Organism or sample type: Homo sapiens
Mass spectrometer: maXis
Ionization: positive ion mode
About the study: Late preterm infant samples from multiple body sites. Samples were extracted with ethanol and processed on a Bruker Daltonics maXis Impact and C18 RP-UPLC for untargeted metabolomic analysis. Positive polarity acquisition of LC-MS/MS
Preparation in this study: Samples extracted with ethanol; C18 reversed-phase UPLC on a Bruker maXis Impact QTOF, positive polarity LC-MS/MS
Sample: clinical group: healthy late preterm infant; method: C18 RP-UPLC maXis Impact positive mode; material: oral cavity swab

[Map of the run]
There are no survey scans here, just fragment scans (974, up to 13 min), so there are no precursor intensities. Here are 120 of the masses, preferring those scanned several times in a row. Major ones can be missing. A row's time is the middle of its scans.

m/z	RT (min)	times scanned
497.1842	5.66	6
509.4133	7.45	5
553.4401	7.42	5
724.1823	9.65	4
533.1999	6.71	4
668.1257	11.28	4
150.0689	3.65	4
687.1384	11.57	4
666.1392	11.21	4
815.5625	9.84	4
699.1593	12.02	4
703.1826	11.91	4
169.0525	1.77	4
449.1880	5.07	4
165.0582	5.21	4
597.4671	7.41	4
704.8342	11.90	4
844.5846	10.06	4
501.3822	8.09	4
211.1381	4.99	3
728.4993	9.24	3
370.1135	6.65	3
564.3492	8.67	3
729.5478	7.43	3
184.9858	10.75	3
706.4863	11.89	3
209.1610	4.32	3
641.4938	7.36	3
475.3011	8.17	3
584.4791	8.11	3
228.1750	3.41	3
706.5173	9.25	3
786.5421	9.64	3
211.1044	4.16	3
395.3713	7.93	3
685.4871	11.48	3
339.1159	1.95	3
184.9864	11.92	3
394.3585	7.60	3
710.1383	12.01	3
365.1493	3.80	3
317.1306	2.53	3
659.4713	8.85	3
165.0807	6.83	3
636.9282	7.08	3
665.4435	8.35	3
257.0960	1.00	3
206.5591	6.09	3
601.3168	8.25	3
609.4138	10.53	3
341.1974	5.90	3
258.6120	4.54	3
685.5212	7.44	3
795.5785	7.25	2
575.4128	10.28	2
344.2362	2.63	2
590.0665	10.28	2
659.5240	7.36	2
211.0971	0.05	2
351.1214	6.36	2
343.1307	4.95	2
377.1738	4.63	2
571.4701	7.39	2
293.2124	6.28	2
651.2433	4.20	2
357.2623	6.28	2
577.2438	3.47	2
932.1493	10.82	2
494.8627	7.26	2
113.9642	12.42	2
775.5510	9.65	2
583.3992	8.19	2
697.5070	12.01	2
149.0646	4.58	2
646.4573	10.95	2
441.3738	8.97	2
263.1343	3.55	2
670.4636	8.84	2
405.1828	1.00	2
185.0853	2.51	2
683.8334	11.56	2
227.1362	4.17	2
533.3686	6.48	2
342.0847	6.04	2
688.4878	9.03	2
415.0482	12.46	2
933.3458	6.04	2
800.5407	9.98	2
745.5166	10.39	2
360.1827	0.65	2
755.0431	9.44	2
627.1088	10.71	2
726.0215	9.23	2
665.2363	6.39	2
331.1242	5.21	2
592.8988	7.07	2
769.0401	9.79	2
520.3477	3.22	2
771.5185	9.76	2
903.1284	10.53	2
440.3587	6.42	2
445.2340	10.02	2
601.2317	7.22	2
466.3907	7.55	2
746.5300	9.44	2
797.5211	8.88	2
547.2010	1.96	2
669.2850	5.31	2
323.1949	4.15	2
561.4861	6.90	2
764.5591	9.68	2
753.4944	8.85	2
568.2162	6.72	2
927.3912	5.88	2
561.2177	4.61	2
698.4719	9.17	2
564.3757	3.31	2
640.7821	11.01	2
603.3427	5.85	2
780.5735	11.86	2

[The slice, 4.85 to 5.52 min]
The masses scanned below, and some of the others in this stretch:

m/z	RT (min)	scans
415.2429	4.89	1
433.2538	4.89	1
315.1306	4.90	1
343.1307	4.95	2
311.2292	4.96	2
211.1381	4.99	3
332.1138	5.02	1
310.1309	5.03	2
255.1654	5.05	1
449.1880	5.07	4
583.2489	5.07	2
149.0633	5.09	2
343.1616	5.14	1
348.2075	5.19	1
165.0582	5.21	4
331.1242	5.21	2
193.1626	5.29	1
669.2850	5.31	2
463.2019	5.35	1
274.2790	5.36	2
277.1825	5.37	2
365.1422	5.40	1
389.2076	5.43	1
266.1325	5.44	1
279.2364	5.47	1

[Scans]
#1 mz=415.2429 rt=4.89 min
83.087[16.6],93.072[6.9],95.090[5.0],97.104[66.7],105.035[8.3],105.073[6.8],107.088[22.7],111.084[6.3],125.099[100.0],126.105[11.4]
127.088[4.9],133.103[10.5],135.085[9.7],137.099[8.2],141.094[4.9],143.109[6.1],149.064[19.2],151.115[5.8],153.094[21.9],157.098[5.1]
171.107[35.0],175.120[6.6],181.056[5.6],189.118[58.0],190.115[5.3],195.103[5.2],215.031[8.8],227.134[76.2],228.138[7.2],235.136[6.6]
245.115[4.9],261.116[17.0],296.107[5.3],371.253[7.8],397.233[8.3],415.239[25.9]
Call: Best ion formula, uncertain: C23H36NaO5+. Another ion of the same compound would help confirm this. Some main peaks are unassigned, so the spectrum may be mixed.

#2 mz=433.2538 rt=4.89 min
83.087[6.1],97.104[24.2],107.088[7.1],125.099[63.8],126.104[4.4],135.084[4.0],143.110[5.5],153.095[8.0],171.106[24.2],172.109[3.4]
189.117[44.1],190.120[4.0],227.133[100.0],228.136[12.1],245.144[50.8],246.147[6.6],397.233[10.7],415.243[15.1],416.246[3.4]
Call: Mass differences fit H2O to 415.243, 2 H2O to 397.233. By mass alone: 83.087 C6H11+. No confident formula. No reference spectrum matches.

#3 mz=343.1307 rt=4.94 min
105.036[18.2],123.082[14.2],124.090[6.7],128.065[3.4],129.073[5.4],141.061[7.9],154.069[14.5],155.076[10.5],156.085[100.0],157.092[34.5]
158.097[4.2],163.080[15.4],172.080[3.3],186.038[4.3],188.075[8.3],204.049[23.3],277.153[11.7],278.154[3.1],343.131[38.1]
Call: Best ion formula, uncertain: C13H24N2NaO5S+. This spectrum alone may not be enough to confirm it.
Assigned peaks:
105.036 C4H9OS+
123.082 C8H11O+
129.073 C7H13S+
154.069 C8H12NS+
156.085 C8H14NS+
163.080 C7H15O2S+
188.075 C8H14NO2S+
204.049 C11H10NOS+
277.153 C13H22N2NaO3+
343.131 precursor

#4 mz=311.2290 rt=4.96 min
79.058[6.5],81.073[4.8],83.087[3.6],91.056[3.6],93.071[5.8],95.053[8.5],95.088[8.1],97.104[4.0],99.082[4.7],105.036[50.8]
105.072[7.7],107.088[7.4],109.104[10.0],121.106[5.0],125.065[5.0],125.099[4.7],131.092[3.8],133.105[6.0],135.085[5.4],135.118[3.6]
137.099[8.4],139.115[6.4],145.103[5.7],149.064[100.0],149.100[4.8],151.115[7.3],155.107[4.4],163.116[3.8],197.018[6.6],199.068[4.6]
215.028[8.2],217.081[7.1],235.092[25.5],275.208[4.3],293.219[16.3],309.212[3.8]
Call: Mass differences fit H2O to 293.219. By mass alone: 93.071 C7H9+. No confident formula. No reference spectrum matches.

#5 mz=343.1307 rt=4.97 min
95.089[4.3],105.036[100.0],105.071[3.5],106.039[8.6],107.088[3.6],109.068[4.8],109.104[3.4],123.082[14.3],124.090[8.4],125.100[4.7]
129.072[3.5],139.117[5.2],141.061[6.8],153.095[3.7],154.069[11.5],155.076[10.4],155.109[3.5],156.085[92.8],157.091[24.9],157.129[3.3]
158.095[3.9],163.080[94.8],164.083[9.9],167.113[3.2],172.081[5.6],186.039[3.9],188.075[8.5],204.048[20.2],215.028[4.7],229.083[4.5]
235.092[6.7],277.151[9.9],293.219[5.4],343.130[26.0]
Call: Best ion formula, uncertain: C13H24N2NaO5S+. This spectrum alone may not be enough to confirm it.
Assigned peaks:
105.036 C4H9OS+
123.082 C8H11O+
154.069 C8H12NS+
156.085 C8H14NS+
163.080 C7H15O2S+
172.081 C8H14NOS+
188.075 C8H14NO2S+
204.048 C11H10NOS+
235.092 C12H15N2OS+
277.151 C13H22N2NaO3+
343.130 precursor

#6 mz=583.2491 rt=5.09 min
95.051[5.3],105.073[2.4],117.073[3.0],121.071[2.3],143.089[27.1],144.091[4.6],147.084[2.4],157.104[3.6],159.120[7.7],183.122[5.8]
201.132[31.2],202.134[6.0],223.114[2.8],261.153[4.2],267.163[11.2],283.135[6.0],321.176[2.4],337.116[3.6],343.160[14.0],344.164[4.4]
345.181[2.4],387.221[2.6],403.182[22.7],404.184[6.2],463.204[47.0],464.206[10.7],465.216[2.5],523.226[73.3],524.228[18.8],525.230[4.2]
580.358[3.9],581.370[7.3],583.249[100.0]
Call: Best ion formula, uncertain: C33H35N4O6+. This scan alone may not settle the call.
Assigned peaks:
95.051 C6H7O+
267.163 C16H19N4+
283.135 C18H19O3+
343.160 C14H23N4O6+
403.182 C28H23N2O+
463.204 C30H27N2O3+
523.226 C32H31N2O5+
Possible structures for C33H34N4O6 [M+H]+ (probability):
C=CC1=C(C)C(=O)NC1=Cc1[nH]c(Cc2[nH]c3c(c2CCC(=O)O)C(C)C2=C(C=C)C(=O)NC2=C3)c(CCC(=O)O)c1C, p=0.05
C=Cc1c(C=C2NC(=O)C(CCC(=O)O)=C2C)[nH]c(C=c2[nH]c(=CC3=NC(=O)C(CCC(=O)O)=C3C)c(C)c2C=C)c1C, p=0.05
C=CC1=C(C)C(=Cc2[nH]c(C=C3NC(=O)C(CCC(=O)O)=C3C)c(C)c2C=C)N=C1C=C1NC(=O)C(CCC(=O)O)=C1C, p=0.03
not listed, p=0.87

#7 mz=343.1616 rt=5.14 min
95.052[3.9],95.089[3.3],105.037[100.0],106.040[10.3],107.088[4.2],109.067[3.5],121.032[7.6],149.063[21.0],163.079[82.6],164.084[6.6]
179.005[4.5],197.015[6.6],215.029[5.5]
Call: Best ion formula, uncertain: C20H24ClN2O+. This scan alone may not settle the call. Some main peaks are unassigned, so the spectrum may be mixed.

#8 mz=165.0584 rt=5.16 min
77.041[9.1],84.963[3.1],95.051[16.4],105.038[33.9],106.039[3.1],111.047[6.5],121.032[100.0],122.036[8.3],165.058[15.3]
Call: Mass differences fit C2H4O2 to 105.038. By mass alone: 95.051 C6H7O+. Ranked ion formulas (unconfirmed): C6H13O3S+ 0.41. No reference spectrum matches.

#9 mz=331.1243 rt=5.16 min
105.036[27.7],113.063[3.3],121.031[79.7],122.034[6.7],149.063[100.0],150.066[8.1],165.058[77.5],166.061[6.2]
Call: Ranked ion formulas (unconfirmed): C16H19N4O2S+ 0.18. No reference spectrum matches.

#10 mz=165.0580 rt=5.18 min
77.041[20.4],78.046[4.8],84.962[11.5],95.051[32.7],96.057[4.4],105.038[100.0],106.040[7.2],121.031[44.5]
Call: Mass differences fit C2H4O2 to 105.038. Ranked ion formulas (unconfirmed): C6H13O3S+ 0.74. The first would be C6H12O3S as [M+H]+. If C6H13O3S+: assigned ions: 121.031 C4H9O2S+, 105.038 C4H9OS+, 95.051 C6H7O+, 77.041 C3H9S+. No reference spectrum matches.

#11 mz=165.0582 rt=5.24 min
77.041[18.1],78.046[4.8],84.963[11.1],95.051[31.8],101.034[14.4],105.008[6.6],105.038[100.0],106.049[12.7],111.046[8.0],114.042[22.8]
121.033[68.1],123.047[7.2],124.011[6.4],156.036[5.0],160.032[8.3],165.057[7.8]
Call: Mass differences fit C2H4O2 to 105.038. Ranked ion formulas (unconfirmed): C6H13O3S+ 0.57. The first would be C6H12O3S as [M+H]+. If C6H13O3S+: peaks explained: 123.047 C4H11O2S+, 121.033 C4H9O2S+, 111.046 C6H7O2+, 105.038 C4H9OS+, 95.051 C6H7O+, 77.041 C3H9S+. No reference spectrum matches.

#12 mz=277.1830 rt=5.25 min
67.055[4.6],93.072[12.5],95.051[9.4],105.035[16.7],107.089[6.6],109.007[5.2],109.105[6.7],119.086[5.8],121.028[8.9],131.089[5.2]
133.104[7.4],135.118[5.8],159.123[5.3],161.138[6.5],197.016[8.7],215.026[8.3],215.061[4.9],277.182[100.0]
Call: Ion formula C17H25O3+; adduct and structure open. This scan alone may not settle the call.

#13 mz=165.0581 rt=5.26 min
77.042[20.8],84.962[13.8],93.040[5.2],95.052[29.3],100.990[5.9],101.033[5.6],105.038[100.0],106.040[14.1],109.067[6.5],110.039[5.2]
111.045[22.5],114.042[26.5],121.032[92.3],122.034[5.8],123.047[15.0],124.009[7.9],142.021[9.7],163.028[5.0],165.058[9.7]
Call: Mass differences fit C2H2O to 123.047, C2H4O2 to 105.038. By mass alone: 109.067 C7H9O+. Ranked ion formulas (unconfirmed): C6H13O3S+ 0.31. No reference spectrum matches.

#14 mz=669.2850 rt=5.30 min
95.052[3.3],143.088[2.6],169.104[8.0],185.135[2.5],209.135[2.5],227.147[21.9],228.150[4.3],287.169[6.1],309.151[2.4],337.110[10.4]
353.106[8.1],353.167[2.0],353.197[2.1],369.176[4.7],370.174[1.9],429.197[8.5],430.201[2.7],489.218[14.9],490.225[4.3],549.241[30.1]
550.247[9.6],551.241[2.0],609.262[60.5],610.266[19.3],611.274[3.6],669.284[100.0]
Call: Mass differences fit C2H4O2 to 609.262, C6H12O6 to 489.218. No confident formula. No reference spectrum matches.

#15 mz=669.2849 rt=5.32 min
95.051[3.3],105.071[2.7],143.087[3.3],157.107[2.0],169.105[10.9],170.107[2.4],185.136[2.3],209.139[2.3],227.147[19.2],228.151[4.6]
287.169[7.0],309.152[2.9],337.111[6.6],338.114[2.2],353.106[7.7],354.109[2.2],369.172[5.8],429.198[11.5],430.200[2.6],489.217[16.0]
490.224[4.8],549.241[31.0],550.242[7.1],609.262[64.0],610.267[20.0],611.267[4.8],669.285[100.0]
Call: Mass differences fit C2H4O2 to 609.262, C6H12O6 to 489.217. By mass alone: 95.051 C6H7O+. No confident formula. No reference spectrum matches.

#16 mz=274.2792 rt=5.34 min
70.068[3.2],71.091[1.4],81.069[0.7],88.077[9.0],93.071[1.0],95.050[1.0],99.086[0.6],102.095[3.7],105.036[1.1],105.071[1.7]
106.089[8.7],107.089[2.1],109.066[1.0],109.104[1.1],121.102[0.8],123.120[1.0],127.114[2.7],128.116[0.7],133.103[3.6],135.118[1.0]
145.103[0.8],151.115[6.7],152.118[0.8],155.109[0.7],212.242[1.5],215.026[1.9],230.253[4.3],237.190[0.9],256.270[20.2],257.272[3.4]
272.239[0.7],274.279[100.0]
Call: Mass differences fit H2O to 256.270. No confident formula. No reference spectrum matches.

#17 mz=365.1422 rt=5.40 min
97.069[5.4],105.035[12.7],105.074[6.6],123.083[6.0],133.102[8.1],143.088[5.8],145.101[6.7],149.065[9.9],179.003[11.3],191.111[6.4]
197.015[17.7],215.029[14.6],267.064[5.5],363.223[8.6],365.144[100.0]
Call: Best ion formula, uncertain: C17H26NaO5S+. Another ion of the same compound would help confirm this.
Assigned peaks:
105.074 C5H13S+
133.102 C10H13+
143.088 C8H15S+
149.065 C6H13O2S+
179.003 C5H7O5S+
191.111 C9H19O2S+
267.064 C11H16NaO4S+
365.144 precursor

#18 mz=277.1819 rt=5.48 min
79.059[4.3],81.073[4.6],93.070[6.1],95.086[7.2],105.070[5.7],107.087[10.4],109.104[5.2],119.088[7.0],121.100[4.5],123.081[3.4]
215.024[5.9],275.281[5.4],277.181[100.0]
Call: Best ion formula, uncertain: C17H25O3+.
Assigned peaks:
93.070 C7H9+
95.086 C7H11+
105.070 C8H9+
107.087 C8H11+
121.100 C9H13+
123.081 C8H11O+
277.181 precursor

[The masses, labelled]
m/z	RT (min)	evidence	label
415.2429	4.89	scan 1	tentatively C23H36NaO5+ (the spectrum may be mixed)
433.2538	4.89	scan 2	not assigned
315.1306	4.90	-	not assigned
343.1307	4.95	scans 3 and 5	tentatively C13H24N2NaO5S+
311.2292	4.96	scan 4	not assigned
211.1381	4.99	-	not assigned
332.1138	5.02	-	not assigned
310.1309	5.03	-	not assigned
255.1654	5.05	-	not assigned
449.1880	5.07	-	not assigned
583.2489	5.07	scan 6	tentatively C33H35N4O6+
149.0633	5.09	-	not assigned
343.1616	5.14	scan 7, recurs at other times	tentatively C20H24ClN2O+ (the spectrum may be mixed) (perhaps background, or a peak's tail)
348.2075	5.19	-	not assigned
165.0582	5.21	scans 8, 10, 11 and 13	not assigned
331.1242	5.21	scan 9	not assigned
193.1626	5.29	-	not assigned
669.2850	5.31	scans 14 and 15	not assigned
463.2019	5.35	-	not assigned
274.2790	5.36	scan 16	not assigned
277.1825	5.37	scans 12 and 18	probably C17H25O3+
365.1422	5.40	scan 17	tentatively C17H26NaO5S+
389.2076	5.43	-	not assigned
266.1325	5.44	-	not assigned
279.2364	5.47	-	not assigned